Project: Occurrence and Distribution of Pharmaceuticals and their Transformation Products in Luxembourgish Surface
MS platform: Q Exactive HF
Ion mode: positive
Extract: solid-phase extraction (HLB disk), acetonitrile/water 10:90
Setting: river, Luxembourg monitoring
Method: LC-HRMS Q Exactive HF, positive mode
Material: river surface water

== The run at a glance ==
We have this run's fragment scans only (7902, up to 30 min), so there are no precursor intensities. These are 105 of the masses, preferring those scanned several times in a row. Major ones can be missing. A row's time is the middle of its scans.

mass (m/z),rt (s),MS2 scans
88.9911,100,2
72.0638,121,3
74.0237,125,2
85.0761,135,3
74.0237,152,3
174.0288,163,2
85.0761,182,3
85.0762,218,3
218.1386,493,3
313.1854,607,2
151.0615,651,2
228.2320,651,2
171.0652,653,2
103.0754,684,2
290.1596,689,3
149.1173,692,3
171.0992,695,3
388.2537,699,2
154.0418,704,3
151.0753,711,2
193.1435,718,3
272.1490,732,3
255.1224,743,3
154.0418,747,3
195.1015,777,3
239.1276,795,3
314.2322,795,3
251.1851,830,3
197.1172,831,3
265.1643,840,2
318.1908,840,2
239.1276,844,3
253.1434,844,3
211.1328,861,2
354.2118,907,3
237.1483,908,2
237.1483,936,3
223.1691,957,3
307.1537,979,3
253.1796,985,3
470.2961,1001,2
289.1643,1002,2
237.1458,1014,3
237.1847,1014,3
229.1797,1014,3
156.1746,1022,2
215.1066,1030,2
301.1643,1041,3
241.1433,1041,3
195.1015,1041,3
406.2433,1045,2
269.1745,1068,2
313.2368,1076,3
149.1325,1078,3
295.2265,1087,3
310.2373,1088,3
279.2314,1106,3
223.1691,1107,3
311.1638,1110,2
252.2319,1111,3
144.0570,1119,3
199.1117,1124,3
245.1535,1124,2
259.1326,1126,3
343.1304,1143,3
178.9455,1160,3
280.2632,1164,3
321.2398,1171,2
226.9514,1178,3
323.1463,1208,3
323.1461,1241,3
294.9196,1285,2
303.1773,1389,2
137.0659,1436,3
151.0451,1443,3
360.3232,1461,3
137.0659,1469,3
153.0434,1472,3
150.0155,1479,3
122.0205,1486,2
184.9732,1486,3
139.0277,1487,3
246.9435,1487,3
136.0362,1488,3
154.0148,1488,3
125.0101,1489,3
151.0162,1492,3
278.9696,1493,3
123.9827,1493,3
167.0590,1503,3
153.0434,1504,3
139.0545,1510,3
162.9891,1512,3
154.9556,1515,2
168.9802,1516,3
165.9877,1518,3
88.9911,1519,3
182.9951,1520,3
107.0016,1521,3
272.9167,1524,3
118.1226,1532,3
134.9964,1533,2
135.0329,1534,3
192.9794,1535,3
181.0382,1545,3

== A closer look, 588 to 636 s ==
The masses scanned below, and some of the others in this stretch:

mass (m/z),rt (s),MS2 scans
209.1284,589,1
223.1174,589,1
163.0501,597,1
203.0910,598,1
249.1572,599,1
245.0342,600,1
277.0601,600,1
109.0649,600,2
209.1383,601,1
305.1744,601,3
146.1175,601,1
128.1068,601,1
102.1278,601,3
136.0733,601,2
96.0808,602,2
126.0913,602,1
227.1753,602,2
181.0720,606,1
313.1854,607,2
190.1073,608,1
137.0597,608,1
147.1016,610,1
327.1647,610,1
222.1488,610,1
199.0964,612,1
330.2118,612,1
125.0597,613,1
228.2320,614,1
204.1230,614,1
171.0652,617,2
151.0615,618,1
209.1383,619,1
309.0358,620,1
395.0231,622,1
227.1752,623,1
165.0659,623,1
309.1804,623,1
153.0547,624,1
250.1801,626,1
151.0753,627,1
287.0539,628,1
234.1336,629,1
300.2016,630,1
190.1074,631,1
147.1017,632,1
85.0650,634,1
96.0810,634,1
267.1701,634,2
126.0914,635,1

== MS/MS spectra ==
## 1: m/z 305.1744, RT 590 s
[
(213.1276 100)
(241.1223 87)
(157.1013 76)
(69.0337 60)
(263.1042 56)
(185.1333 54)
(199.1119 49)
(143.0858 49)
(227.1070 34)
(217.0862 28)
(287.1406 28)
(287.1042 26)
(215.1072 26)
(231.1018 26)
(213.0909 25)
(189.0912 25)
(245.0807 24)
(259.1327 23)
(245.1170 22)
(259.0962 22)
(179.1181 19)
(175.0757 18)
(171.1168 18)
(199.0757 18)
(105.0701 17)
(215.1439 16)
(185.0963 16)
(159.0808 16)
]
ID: Ion C18H25O4+, likely [M+H]+ of C18H24O4; structure open. Estimated probability 0.74.
Annotated peaks:
69.0337: C4H5O+
105.0701: C8H9+
143.0858: C11H11+
157.1013: C12H13+
159.0808: C11H11O+
171.1168: C13H15+
175.0757: C11H11O2+
185.0963: C13H13O+
185.1333: C14H17+
189.0912: C12H13O2+
199.1119: C14H15O+
213.1276: C15H17O+ (loss of C3H8O3)
215.1072: C14H15O2+ (loss of C4H10O2)
215.1439: C15H19O+ (loss of C3H6O3)
217.0862: C13H13O3+ (loss of C5H12O)
227.1070: C15H15O2+
231.1018: C14H15O3+ (loss of C4H10O)
241.1223: C16H17O2+
245.1170: C15H17O3+ (loss of C3H8O)
259.1327: C16H19O3+ (loss of C2H6O)

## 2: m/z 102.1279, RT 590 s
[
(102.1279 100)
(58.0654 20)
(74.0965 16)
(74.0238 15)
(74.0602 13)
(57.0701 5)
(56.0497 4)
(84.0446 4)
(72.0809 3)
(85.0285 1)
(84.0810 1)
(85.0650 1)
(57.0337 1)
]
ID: Ion C6H16N+, likely [M+H]+ of C6H15N; structure open. Estimated probability 0.99. Likely class: Organonitrogen compounds.
Structure candidates for C6H15N [M+H]+, most likely first:
Triethylamine, CCN(CC)CC (0.57)
hexylamine, CCCCCCN (0.04)
none of these (0.39)
Annotated peaks:
57.0701: C4H9+ (loss of C2H7N)
58.0654: C3H8N+ (loss of C3H8)
72.0809: C4H10N+ (loss of C2H6)
74.0965: C4H12N+ (loss of C2H4)
102.1279: C6H16N+ precursor

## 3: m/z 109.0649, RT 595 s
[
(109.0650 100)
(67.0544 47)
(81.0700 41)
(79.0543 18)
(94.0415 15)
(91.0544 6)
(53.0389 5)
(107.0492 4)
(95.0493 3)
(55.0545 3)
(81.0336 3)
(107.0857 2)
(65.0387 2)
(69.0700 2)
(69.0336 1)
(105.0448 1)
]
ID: Composition C7H9O+; not identified further. Estimated probability 1.00.
Annotated peaks:
53.0389: C4H5+ (loss of C3H4O)
55.0545: C4H7+ (loss of C3H2O)
67.0544: C5H7+ (loss of C2H2O)
79.0543: C6H7+ (loss of CH2O)
81.0336: C5H5O+ (loss of C2H4)
81.0700: C6H9+ (loss of CO)
91.0544: C7H7+ (loss of H2O)
94.0415: C6H6O+•
95.0493: C6H7O+ (loss of CH2)
109.0650: C7H9O+ precursor

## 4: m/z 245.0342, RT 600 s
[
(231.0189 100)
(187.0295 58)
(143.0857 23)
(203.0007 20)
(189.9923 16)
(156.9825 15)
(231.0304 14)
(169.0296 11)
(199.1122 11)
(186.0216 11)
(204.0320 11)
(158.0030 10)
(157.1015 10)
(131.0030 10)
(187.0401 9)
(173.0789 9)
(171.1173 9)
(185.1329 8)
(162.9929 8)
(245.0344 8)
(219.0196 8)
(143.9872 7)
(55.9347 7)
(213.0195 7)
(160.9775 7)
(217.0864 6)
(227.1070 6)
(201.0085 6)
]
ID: Reads as iron adduct ion (FeC8H15NO4+). Estimated probability 0.89.

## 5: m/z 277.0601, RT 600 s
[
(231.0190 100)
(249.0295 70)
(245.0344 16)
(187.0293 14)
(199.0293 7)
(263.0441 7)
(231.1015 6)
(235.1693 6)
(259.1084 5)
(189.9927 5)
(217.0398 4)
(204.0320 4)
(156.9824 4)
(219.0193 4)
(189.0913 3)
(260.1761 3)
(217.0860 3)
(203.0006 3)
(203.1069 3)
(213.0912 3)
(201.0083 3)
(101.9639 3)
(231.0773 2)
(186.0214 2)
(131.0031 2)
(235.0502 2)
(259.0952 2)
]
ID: Reads as iron adduct ion (FeC9H19NO5+). Estimated probability 0.82.

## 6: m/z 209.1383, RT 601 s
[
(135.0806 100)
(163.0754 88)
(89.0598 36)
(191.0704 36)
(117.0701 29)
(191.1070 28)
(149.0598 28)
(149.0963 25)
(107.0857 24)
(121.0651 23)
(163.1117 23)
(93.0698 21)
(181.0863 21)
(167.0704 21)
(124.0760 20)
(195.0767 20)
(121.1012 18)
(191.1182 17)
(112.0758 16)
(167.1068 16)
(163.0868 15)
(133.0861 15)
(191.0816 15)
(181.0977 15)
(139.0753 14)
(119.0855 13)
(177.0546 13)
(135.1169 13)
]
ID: Small ions: 133.0861 C6H13O3+, 124.0760 C7H10NO+, 112.0758 C6H10NO+, 89.0598 C4H9O2+. Commonly read as 133.0861 (polyethylene glycol unit), 89.0598 (polyethylene glycol unit), though other structures fit. No formula scored well. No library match.

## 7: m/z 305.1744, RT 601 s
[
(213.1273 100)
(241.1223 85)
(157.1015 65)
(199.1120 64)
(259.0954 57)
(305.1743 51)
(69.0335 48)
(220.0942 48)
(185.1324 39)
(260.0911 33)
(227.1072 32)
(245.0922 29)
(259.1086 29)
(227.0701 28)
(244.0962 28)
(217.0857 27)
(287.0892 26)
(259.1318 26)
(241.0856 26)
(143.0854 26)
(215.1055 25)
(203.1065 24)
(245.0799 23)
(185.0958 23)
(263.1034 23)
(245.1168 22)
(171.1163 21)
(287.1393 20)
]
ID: Composition C18H25O4+; not identified further. Estimated probability 0.92.
Annotated peaks:
69.0335: C4H5O+
143.0854: C11H11+
157.1015: C12H13+
171.1163: C13H15+
185.0958: C13H13O+
185.1324: C14H17+
199.1120: C14H15O+
203.1065: C13H15O2+
213.1273: C15H17O+ (loss of C3H8O3)
217.0857: C13H13O3+ (loss of C5H12O)
227.1072: C15H15O2+
241.1223: C16H17O2+
245.1168: C15H17O3+ (loss of C3H8O)
305.1743: C18H25O4+ precursor

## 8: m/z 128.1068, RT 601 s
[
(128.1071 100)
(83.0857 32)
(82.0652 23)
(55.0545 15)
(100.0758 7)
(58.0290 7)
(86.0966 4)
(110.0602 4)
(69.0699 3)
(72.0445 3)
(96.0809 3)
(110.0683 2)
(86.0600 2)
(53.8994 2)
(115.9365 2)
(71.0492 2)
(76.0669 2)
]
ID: Composition C7H14NO+; not identified further. Estimated probability 1.00.
Structure candidates for C7H13NO [M+H]+, most likely first:
N-Cyclohexylformamide, O=CNC1CCCCC1 (0.21)
none of these (0.79)
Annotated peaks:
55.0545: C4H7+ (loss of C3H7NO)
58.0290: C2H4NO+ (loss of C5H10)
69.0699: C5H9+ (loss of C2H5NO)
71.0492: C4H7O+ (loss of C3H7N)
72.0445: C3H6NO+ (loss of C4H8)
82.0652: C5H8N+ (loss of C2H6O)
83.0857: C6H11+ (loss of CH3NO)
86.0600: C4H8NO+ (loss of C3H6)
86.0966: C5H12N+ (loss of C2H2O)
96.0809: C6H10N+ (loss of CH4O)
100.0758: C5H10NO+ (loss of C2H4)
128.1071: C7H14NO+ precursor

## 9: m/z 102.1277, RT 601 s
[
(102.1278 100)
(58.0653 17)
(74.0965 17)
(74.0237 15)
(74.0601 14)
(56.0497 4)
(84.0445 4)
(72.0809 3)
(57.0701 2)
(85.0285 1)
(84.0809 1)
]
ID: Ion C6H16N+, likely [M+H]+ of C6H15N; structure open. Estimated probability 0.99. Likely class: Organonitrogen compounds.
Structure candidates for C6H15N [M+H]+, most likely first:
Triethylamine, CCN(CC)CC (0.57)
hexylamine, CCCCCCN (0.04)
none of these (0.39)
Annotated peaks:
57.0701: C4H9+ (loss of C2H7N)
58.0653: C3H8N+ (loss of C3H8)
72.0809: C4H10N+ (loss of C2H6)
74.0965: C4H12N+ (loss of C2H4)
102.1278: C6H16N+ precursor

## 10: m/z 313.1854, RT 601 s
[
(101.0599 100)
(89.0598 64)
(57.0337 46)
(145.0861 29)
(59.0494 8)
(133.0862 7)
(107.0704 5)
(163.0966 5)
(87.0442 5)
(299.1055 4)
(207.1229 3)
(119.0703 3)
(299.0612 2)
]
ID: Ion C13H29O8+, likely [M+H]+ of C13H28O8; structure open. Estimated probability 1.00. Likely class: Glycerolipids.
Structure candidates for C13H28O8 [M+H]+, most likely first:
OCCOCCOCCOCC(O)COCCOCCO (in silico) (0.13)
OCCOCCOCCOCC(CO)OCCOCCO (0.08)
OCCOCCOCC(COCCO)OCCOCCO (0.04)
pentaerythritol ethoxylate (3/4 EO/OH), OCCOCC(COCCO)(COCCO)COCCO (0.03)
none of these (0.72)
Annotated peaks:
57.0337: C3H5O+
59.0494: C3H7O+
87.0442: C4H7O2+
89.0598: C4H9O2+
101.0599: C5H9O2+
107.0704: C4H11O3+
133.0862: C6H13O3+
145.0861: C7H13O3+
163.0966: C7H15O4+

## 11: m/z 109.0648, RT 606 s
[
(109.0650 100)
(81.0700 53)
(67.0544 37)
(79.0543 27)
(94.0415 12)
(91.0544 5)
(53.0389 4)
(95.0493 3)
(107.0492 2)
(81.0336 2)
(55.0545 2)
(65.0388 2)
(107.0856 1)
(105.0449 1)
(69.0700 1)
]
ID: Composition C7H9O+; not identified further. Estimated probability 1.00.
Annotated peaks:
53.0389: C4H5+ (loss of C3H4O)
55.0545: C4H7+ (loss of C3H2O)
67.0544: C5H7+ (loss of C2H2O)
79.0543: C6H7+ (loss of CH2O)
81.0336: C5H5O+ (loss of C2H4)
81.0700: C6H9+ (loss of CO)
91.0544: C7H7+ (loss of H2O)
94.0415: C6H6O+•
95.0493: C6H7O+ (loss of CH2)
109.0650: C7H9O+ precursor

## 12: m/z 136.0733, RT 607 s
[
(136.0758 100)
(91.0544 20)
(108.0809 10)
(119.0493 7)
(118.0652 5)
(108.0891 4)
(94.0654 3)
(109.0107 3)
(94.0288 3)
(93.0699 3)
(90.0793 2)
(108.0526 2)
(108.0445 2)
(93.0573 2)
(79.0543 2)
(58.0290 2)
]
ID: Composition C8H10NO+; not identified further. Estimated probability 0.92.
Annotated peaks:
58.0290: C2H4NO+ (loss of C6H6)
79.0543: C6H7+ (loss of C2H3NO)
91.0544: C7H7+ (loss of CH3NO)
93.0699: C7H9+ (loss of HNCO)
94.0288: C5H4NO+ (loss of C3H6)
94.0654: C6H8N+ (loss of C2H2O)
108.0445: C6H6NO+ (loss of C2H4)
108.0809: C7H10N+ (loss of CO)
118.0652: C8H8N+ (loss of H2O)
119.0493: C8H7O+ (loss of NH3)
136.0758: C8H10NO+ precursor

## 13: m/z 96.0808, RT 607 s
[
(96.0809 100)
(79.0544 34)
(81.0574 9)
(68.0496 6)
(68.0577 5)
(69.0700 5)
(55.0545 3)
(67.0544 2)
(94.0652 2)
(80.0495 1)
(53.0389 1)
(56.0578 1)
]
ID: Composition C6H10N+; not identified further. Estimated probability 1.00.
Annotated peaks:
55.0545: C4H7+ (loss of C2H3N)
67.0544: C5H7+ (loss of CH3N)
68.0496: C4H6N+ (loss of C2H4)
69.0700: C5H9+ (loss of HCN)
79.0544: C6H7+ (loss of NH3)
80.0495: C5H6N+ (loss of CH4)

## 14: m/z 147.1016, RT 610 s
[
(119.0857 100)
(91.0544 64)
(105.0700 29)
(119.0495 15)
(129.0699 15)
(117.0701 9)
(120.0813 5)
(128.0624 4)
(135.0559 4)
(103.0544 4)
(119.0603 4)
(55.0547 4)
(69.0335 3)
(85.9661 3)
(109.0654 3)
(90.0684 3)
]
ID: Ion C7H15O3+, likely [M+H]+ of C7H14O3; structure open.

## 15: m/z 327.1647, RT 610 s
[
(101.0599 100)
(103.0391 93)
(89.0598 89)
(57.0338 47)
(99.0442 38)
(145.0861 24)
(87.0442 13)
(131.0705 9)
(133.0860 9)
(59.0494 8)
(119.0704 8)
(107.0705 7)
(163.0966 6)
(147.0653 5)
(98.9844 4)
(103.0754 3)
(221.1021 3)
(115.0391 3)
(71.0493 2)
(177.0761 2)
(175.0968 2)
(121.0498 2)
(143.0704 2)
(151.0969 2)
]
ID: Ion C13H27O9+, likely [M+H]+ of C13H26O9; structure open. Estimated probability 0.98.
Annotated peaks:
57.0338: C3H5O+
59.0494: C3H7O+
87.0442: C4H7O2+
89.0598: C4H9O2+
99.0442: C5H7O2+
101.0599: C5H9O2+
103.0391: C4H7O3+
107.0705: C4H11O3+
119.0704: C5H11O3+
131.0705: C6H11O3+
133.0860: C6H13O3+
145.0861: C7H13O3+
147.0653: C6H11O4+
163.0966: C7H15O4+

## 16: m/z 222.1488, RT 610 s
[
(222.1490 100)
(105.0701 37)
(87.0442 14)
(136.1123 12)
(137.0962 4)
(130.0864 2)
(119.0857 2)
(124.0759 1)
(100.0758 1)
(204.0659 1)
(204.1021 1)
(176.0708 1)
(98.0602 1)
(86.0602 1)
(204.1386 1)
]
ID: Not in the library, but it fragments like a known compound (O=C(O)CCCNCCc1ccccc1) offset by +14.0157 = +CH2. That gives C13H19NO2 ([M+H]+). Probably one more CH2 (methylated form or homolog); the site is not known. Treat the relationship as a lead only.
Annotated peaks:
86.0602: C4H8NO+
87.0442: C4H7O2+
98.0602: C5H8NO+
100.0758: C5H10NO+
105.0701: C8H9+
119.0857: C9H11+
130.0864: C6H12NO2+ (loss of C7H8)
136.1123: C9H14N+ (loss of C4H6O2)
204.1386: C13H18NO+ (loss of H2O)
222.1490: C13H20NO2+ precursor

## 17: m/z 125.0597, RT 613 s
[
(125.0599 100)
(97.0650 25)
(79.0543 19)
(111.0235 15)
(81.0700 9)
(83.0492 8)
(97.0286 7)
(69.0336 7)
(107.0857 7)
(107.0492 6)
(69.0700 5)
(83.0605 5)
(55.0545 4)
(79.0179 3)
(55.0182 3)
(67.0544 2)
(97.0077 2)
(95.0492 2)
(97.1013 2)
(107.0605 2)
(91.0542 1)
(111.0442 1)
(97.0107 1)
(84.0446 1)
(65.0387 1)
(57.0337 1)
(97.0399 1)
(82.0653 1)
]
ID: Composition C7H9O2+; not identified further. Estimated probability 1.00.
Annotated peaks:
55.0182: C3H3O+ (loss of C4H6O)
55.0545: C4H7+ (loss of C3H2O2)
57.0337: C3H5O+ (loss of C4H4O)
65.0387: C5H5+ (loss of C2H4O2)
67.0544: C5H7+ (loss of C2H2O2)
69.0336: C4H5O+ (loss of C3H4O)
69.0700: C5H9+ (loss of C2O2)
79.0179: C5H3O+ (loss of C2H6O)
79.0543: C6H7+ (loss of CH2O2)
81.0700: C6H9+ (loss of CO2)
83.0492: C5H7O+ (loss of C2H2O)
95.0492: C6H7O+ (loss of CH2O)
97.0286: C5H5O2+ (loss of C2H4)
97.0650: C6H9O+ (loss of CO)
107.0492: C7H7O+ (loss of H2O)
111.0442: C6H7O2+ (loss of CH2)
125.0599: C7H9O2+ precursor

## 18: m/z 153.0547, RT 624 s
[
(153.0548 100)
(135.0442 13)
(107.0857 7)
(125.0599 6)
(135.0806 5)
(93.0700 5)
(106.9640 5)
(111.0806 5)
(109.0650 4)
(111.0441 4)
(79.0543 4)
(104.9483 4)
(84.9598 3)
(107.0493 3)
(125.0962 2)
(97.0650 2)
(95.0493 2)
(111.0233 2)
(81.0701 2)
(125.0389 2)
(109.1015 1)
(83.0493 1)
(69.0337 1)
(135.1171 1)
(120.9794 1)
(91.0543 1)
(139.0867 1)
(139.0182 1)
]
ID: Composition C8H9O3+; not identified further. Estimated probability 1.00.
Annotated peaks:
69.0337: C4H5O+ (loss of C4H4O2)
79.0543: C6H7+ (loss of C2H2O3)
81.0701: C6H9+ (loss of C2O3)
83.0493: C5H7O+ (loss of C3H2O2)
91.0543: C7H7+ (loss of CH2O3)
95.0493: C6H7O+ (loss of C2H2O2)
97.0650: C6H9O+ (loss of C2O2)
107.0493: C7H7O+ (loss of CH2O2)
109.0650: C7H9O+ (loss of CO2)
111.0441: C6H7O2+ (loss of C2H2O)
125.0599: C7H9O2+ (loss of CO)
135.0442: C8H7O2+ (loss of H2O)
153.0548: C8H9O3+ precursor

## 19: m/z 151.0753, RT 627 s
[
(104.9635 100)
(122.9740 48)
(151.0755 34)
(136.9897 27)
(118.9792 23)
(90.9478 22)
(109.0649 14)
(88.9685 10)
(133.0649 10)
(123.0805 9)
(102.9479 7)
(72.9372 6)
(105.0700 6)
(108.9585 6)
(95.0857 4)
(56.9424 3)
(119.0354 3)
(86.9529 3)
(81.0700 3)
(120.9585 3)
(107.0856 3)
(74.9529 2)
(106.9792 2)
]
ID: Ion formula probably C9H11O2+. Some main peaks are unassigned, so the spectrum may be mixed.

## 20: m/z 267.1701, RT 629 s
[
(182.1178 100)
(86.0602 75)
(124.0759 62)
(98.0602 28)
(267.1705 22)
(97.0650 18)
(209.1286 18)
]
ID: Ion C14H23N2O3+, likely [M+H]+ of C14H22N2O3; structure open. Estimated probability 0.76.
Annotated peaks:
86.0602: C4H8NO+
97.0650: C6H9O+
98.0602: C5H8NO+
124.0759: C7H10NO+
182.1178: C10H16NO2+ (loss of C4H7NO)
209.1286: C11H17N2O2+ (loss of C3H6O)
267.1705: C14H23N2O3+ precursor

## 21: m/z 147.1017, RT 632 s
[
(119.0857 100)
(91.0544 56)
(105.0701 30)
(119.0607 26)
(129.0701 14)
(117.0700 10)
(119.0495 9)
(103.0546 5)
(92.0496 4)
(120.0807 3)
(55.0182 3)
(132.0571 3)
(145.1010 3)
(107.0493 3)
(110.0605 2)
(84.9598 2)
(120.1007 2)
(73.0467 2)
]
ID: Ion C7H15O3+, likely [M+H]+ of C7H14O3; structure open.

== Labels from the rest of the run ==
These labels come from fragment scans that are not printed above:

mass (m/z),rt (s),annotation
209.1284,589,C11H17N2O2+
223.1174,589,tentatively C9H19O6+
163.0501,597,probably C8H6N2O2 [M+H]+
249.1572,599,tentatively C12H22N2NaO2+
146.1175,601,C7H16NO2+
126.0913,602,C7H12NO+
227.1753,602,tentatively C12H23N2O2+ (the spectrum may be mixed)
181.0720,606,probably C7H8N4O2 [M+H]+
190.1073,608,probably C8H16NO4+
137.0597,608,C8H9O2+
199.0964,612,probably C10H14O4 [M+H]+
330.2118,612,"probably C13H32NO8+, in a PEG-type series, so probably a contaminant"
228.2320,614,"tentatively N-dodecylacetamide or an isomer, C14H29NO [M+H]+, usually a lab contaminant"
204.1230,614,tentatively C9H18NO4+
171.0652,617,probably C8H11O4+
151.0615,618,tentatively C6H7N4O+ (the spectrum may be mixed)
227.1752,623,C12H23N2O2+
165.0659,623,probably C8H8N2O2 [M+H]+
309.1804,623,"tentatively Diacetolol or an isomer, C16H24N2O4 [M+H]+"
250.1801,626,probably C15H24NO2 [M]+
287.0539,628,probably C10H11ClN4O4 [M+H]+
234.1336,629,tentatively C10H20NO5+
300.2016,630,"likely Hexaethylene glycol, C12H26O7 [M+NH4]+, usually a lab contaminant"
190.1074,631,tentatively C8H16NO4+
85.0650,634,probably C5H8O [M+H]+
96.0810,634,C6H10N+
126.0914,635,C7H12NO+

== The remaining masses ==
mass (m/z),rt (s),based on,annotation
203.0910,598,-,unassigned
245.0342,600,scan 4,probably an iron adduct ion
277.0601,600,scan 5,probably an iron adduct ion
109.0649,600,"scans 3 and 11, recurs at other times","C7H9O+ (perhaps background, or a peak's tail)"
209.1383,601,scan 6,unassigned
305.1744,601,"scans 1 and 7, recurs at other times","probably C18H24O4 [M+H]+ (perhaps background, or a peak's tail)"
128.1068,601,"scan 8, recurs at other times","C7H14NO+ (perhaps background, or a peak's tail)"
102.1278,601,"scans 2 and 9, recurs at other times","probably C6H15N [M+H]+ (perhaps background, or a peak's tail)"
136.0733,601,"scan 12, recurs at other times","C8H10NO+ (perhaps background, or a peak's tail)"
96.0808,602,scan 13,C6H10N+
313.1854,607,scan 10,probably C13H28O8 [M+H]+
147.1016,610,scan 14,probably C7H14O3 [M+H]+
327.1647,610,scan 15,probably C13H26O9 [M+H]+
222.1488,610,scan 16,probably C13H19NO2 [M+H]+
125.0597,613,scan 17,C7H9O2+
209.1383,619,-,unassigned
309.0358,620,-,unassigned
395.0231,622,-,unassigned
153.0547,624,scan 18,C8H9O3+
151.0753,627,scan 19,tentatively C9H11O2+ (the spectrum may be mixed)
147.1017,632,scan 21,probably C7H14O3 [M+H]+
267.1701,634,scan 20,probably C14H22N2O3 [M+H]+